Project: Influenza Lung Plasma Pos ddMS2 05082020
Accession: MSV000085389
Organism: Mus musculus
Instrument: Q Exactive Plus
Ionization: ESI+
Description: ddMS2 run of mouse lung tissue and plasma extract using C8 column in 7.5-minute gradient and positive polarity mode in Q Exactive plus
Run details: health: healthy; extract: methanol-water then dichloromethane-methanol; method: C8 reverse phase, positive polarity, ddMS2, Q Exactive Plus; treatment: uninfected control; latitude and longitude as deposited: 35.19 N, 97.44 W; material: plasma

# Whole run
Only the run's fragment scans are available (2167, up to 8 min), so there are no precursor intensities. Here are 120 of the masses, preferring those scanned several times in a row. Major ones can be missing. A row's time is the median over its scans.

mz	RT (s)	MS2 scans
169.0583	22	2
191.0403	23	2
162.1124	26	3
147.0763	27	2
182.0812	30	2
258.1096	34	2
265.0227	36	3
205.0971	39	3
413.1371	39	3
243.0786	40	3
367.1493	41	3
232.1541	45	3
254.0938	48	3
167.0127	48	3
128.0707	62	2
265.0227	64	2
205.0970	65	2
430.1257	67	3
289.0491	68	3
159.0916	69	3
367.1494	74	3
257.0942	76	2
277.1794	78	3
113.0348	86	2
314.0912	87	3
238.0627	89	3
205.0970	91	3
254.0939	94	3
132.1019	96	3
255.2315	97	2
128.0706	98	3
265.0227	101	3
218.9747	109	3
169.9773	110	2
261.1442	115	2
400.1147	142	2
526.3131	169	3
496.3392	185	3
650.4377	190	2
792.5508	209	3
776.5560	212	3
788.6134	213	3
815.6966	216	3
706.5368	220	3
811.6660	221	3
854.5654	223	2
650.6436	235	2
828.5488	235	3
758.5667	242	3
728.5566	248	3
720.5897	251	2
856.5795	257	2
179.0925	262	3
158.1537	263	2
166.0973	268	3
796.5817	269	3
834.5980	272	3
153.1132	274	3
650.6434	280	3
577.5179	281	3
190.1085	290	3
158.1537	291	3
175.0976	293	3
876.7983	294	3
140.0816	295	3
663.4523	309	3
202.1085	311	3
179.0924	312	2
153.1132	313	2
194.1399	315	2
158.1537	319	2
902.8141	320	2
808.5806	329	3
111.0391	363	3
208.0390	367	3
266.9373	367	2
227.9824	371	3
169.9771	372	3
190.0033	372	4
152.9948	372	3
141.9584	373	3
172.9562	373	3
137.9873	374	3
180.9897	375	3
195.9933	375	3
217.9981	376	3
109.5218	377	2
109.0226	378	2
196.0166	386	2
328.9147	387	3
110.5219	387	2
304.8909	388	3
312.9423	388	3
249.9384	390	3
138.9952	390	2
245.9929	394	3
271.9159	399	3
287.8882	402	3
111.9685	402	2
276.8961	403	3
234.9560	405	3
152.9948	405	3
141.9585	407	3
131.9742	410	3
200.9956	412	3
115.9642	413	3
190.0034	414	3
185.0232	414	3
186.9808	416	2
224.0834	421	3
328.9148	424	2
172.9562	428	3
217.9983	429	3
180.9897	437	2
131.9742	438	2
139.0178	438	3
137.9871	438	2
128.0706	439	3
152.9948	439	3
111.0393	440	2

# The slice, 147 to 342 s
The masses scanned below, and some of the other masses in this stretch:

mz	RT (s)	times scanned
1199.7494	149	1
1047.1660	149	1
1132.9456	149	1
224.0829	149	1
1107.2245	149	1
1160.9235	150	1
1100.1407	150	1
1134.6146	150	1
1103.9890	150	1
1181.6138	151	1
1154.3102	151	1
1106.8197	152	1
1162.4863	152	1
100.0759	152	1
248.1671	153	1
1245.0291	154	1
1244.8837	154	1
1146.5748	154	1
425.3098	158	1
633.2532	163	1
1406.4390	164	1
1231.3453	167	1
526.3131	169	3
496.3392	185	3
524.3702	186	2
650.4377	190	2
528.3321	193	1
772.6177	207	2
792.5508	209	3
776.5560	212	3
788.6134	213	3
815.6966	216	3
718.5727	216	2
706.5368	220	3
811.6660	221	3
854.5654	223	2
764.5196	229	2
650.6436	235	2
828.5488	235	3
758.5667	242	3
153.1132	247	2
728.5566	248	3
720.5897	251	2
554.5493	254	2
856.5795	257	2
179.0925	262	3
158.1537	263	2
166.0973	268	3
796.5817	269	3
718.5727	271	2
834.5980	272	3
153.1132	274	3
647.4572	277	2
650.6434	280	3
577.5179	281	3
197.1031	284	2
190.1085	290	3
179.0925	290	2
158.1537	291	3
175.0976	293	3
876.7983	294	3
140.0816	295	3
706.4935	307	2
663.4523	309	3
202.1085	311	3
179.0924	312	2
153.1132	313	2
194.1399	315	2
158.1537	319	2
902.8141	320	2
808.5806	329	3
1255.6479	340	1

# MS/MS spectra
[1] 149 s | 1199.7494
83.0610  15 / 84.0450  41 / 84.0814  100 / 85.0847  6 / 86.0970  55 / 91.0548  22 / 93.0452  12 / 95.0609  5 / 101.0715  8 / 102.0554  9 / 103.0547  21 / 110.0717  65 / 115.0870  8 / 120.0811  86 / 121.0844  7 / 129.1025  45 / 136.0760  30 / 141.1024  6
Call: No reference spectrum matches. No formula scored well. Low-mass fragments fit 120.0811 C8H10N+, 110.0717 C5H8N3+, 86.0970 C5H12N+, 84.0814 C5H10N+, 84.0450 C4H6NO+.

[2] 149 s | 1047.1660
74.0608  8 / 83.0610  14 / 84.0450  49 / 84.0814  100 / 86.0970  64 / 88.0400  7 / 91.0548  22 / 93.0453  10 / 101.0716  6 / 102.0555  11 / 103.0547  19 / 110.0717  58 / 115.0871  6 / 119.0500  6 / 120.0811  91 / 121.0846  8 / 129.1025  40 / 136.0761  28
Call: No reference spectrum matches. No formula scored well. Low-mass fragments fit 120.0811 C8H10N+, 110.0717 C5H8N3+, 86.0970 C5H12N+, 84.0814 C5H10N+, 84.0450 C4H6NO+.

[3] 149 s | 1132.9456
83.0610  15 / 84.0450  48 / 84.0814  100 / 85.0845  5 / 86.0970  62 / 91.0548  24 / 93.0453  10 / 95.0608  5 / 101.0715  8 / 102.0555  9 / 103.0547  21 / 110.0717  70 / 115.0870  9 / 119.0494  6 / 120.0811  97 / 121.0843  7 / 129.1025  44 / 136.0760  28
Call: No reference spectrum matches. No formula scored well. Low-mass fragments fit 120.0811 C8H10N+, 110.0717 C5H8N3+, 86.0970 C5H12N+, 84.0814 C5H10N+, 84.0450 C4H6NO+.

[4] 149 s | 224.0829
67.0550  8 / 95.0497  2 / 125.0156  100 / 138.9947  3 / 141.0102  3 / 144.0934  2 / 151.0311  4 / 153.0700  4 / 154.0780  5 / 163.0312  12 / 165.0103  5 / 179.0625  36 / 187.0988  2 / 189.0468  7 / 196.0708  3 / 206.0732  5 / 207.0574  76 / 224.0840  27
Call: Fragment formulas: 207.0574 C12H12ClO+, 179.0625 C11H12Cl+, 125.0156 C7H6Cl+. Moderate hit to Norketamine, NC1(c2ccccc2Cl)CCCCC1=O; C12H14ClNO as [M+H]+. The formula is firmer than the structure.

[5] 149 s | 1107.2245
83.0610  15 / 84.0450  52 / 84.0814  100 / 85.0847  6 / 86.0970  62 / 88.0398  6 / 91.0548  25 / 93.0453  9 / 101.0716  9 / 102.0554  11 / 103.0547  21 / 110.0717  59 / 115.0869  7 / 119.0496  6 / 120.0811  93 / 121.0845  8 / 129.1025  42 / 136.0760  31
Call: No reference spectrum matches. No formula scored well. Low-mass fragments fit 120.0811 C8H10N+, 110.0717 C5H8N3+, 86.0970 C5H12N+, 84.0814 C5H10N+, 84.0450 C4H6NO+.

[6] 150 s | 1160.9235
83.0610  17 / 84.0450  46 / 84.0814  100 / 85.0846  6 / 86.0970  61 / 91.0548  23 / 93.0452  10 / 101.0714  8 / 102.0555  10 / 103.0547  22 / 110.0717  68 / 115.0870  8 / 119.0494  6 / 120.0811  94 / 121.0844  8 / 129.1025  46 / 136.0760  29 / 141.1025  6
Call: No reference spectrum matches. No formula scored well. Low-mass fragments fit 120.0811 C8H10N+, 110.0717 C5H8N3+, 86.0970 C5H12N+, 84.0814 C5H10N+, 84.0450 C4H6NO+.

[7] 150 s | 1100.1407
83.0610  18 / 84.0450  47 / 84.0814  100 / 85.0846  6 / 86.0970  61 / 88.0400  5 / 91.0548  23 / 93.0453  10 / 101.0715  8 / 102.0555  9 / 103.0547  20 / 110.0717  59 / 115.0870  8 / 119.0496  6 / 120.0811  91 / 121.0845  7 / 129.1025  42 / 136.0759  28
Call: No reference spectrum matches. No formula scored well. Low-mass fragments fit 120.0811 C8H10N+, 110.0717 C5H8N3+, 86.0970 C5H12N+, 84.0814 C5H10N+, 84.0450 C4H6NO+.

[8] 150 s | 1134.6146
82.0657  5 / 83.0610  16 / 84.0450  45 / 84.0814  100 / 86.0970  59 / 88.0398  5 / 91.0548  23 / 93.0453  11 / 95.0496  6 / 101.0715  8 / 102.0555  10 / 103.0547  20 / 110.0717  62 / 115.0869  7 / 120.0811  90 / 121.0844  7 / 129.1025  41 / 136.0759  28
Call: Assigned product ions: 120.0811 C8H10N+, 110.0717 C5H8N3+, 84.0814 C5H10N+. Ion formula probably C56H84N11O14+.

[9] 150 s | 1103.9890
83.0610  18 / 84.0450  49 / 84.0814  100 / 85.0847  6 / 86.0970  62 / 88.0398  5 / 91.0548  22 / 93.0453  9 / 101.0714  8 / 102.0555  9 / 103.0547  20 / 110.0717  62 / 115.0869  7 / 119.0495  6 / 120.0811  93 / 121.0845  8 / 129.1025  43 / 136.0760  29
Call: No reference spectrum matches. No formula scored well. Low-mass fragments fit 120.0811 C8H10N+, 110.0717 C5H8N3+, 86.0970 C5H12N+, 84.0814 C5H10N+, 84.0450 C4H6NO+.

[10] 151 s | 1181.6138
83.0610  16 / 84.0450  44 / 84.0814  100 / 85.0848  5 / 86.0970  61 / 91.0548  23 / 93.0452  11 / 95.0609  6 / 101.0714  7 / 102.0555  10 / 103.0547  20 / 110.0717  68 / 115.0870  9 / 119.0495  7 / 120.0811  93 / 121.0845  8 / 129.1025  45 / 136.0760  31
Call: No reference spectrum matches. No formula scored well. Low-mass fragments fit 120.0811 C8H10N+, 110.0717 C5H8N3+, 86.0970 C5H12N+, 84.0814 C5H10N+, 84.0450 C4H6NO+.

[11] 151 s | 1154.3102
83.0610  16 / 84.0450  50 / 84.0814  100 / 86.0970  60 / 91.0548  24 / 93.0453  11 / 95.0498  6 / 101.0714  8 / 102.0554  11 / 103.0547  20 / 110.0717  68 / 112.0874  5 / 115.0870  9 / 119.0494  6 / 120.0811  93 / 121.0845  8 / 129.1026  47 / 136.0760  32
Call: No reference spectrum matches. No formula scored well. Low-mass fragments fit 120.0811 C8H10N+, 110.0717 C5H8N3+, 86.0970 C5H12N+, 84.0814 C5H10N+, 84.0450 C4H6NO+.

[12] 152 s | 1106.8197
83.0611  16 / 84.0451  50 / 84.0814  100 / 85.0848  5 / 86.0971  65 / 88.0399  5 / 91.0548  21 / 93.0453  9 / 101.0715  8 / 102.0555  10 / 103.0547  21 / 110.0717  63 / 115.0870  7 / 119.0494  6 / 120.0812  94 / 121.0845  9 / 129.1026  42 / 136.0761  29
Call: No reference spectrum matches. No formula scored well. Low-mass fragments fit 120.0812 C8H10N+, 110.0717 C5H8N3+, 86.0971 C5H12N+, 84.0814 C5H10N+, 84.0451 C4H6NO+.

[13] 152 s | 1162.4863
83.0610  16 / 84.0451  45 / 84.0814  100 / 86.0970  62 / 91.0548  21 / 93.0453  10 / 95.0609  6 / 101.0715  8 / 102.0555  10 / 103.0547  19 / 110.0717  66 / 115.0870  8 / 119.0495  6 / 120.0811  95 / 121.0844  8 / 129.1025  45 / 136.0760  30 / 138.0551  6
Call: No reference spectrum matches. No formula scored well. Low-mass fragments fit 120.0811 C8H10N+, 110.0717 C5H8N3+, 86.0970 C5H12N+, 84.0814 C5H10N+, 84.0451 C4H6NO+.

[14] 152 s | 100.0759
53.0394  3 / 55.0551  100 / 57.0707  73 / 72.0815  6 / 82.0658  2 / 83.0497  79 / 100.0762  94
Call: The ion is C5H10NO+.

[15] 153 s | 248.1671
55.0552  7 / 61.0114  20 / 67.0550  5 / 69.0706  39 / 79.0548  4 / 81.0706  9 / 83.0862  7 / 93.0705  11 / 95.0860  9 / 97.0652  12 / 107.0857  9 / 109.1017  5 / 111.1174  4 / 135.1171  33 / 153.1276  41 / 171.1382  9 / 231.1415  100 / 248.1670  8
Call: Assigned ions: 231.1415 C12H23O2S+, 153.1276 C10H17O+. The ion is C12H26NO2S+.

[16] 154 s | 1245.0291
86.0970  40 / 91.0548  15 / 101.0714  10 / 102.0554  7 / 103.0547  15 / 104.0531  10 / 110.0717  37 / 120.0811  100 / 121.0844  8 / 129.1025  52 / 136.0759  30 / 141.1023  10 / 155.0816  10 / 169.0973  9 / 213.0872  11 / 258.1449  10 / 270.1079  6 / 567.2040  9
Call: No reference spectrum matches. No formula scored well. Low-mass fragments fit 120.0811 C8H10N+, 110.0717 C5H8N3+, 103.0547 C8H7+, 91.0548 C7H7+, 86.0970 C5H12N+.

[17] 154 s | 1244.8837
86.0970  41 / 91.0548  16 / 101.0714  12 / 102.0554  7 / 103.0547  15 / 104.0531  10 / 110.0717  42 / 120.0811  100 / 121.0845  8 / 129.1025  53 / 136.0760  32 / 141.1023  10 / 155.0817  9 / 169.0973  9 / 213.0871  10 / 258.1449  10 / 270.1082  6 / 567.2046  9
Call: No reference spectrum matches. No formula scored well. Low-mass fragments fit 120.0811 C8H10N+, 110.0717 C5H8N3+, 103.0547 C8H7+, 91.0548 C7H7+, 86.0970 C5H12N+.

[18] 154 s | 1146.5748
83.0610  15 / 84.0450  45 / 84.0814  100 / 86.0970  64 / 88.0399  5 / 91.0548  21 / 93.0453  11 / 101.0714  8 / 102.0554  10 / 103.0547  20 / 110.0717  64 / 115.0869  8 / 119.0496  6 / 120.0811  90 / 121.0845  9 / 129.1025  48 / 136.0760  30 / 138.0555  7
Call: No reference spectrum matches. No formula scored well. Low-mass fragments fit 120.0811 C8H10N+, 110.0717 C5H8N3+, 86.0970 C5H12N+, 84.0814 C5H10N+, 84.0450 C4H6NO+.

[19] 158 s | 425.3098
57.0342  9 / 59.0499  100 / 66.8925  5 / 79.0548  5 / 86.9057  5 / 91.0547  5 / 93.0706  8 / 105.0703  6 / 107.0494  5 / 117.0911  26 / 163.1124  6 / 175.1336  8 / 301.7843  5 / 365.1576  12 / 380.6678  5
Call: Fragments: 175.1336 C9H19O3+, 163.1124 C11H15O+, 117.0911 C6H13O2+, 93.0706 C7H9+, 59.0499 C3H7O+, 57.0342 C3H5O+. Best structure, with high confidence: PPG (7), CC(O)COC(C)COC(C)COC(C)COC(C)COC(C)COC(C)CO (C21H44O8, [M+H]+). Likely class: Organooxygen compounds.
Structure candidates for C21H44O8 [M+H]+, most likely first:
- PPG (7), CC(O)COC(C)COC(C)COC(C)COC(C)COC(C)COC(C)CO: 0.93
- not listed: 0.07

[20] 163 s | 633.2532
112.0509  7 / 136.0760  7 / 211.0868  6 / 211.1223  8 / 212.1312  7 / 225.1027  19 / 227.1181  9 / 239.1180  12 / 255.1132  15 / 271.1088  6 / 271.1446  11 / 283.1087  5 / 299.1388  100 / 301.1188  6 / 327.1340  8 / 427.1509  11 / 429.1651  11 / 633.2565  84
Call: Ion formula probably C33H37N4O9+. This spectrum alone may not be enough to confirm it.

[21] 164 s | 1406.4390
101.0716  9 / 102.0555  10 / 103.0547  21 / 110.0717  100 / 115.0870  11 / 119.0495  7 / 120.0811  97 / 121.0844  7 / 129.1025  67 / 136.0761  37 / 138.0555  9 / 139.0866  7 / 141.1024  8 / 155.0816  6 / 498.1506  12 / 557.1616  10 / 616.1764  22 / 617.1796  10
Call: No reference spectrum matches. No formula scored well. Low-mass fragments fit 120.0811 C8H10N+, 115.0870 C5H11N2O+, 110.0717 C5H8N3+, 103.0547 C8H7+, 102.0555 C4H8NO2+.

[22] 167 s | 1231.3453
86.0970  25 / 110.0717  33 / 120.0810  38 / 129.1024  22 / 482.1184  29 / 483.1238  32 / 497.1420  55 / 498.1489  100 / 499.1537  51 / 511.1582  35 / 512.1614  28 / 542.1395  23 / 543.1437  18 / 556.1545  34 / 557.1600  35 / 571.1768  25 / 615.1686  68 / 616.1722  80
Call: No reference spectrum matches. No formula scored well. Low-mass fragments fit 120.0810 C8H10N+, 110.0717 C5H8N3+, 86.0970 C5H12N+.

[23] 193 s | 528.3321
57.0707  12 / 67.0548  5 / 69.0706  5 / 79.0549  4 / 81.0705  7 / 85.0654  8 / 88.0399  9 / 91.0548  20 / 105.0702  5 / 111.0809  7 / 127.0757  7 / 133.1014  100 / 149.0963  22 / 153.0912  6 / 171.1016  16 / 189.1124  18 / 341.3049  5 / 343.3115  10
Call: Assigned product ions: 149.0963 C10H13O+, 133.1014 C10H13+. Ion formula probably C31H46NO6+.

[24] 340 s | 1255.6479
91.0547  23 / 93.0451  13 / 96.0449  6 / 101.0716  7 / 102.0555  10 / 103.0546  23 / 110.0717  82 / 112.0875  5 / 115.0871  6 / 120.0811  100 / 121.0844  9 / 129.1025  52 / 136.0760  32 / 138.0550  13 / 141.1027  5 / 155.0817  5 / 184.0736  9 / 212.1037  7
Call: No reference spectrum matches. No formula scored well. Low-mass fragments fit 120.0811 C8H10N+, 110.0717 C5H8N3+, 103.0546 C8H7+, 93.0451 C5H5N2+, 91.0547 C7H7+.

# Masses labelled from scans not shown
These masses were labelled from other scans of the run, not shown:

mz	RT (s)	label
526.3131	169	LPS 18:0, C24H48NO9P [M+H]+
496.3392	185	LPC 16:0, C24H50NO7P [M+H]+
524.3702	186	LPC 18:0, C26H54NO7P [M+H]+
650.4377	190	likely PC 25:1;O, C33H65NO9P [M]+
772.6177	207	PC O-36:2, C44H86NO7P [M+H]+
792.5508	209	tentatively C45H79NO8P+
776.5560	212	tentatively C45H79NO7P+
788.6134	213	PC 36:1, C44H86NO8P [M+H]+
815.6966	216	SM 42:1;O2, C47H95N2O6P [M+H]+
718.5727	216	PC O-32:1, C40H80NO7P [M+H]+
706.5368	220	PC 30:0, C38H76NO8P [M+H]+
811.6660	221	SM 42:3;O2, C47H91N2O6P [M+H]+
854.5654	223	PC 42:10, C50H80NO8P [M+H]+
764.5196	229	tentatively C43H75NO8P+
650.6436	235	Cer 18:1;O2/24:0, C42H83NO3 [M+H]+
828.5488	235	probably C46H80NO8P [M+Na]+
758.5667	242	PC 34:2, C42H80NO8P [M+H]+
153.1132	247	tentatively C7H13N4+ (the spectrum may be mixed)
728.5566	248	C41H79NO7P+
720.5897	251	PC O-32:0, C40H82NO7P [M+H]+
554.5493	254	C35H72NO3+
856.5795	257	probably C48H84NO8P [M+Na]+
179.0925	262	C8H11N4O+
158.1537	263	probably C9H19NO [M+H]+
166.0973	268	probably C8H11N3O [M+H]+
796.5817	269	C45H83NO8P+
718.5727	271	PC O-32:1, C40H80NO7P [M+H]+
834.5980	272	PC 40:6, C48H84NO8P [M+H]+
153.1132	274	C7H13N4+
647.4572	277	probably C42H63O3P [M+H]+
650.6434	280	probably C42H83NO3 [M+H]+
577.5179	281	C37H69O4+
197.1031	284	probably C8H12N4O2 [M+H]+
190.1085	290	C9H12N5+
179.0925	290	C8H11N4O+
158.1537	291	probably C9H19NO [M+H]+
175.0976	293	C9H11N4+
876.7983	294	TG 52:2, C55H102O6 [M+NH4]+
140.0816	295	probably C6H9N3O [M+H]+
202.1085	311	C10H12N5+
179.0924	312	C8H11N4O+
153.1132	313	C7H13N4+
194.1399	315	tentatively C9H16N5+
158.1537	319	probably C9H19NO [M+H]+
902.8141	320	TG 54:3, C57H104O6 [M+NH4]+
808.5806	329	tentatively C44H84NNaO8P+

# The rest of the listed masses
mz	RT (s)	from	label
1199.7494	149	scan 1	no label
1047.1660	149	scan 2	no label
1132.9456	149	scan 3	no label
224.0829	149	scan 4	tentatively Norketamine or an isomer, C12H14ClNO [M+H]+
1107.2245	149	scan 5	no label
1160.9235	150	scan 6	no label
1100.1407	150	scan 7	no label
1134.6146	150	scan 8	tentatively C56H84N11O14+
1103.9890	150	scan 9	no label
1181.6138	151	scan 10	no label
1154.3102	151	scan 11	no label
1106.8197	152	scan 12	no label
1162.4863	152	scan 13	no label
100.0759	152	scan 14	C5H10NO+
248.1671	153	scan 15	C12H26NO2S+
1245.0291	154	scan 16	no label
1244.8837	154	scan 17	no label
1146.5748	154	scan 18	no label
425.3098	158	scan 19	PPG (7), C21H44O8 [M+H]+, usually a lab contaminant
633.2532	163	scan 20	tentatively C33H37N4O9+
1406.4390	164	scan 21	no label
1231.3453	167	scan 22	no label
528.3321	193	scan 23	tentatively C31H46NO6+
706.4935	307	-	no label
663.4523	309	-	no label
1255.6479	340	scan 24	no label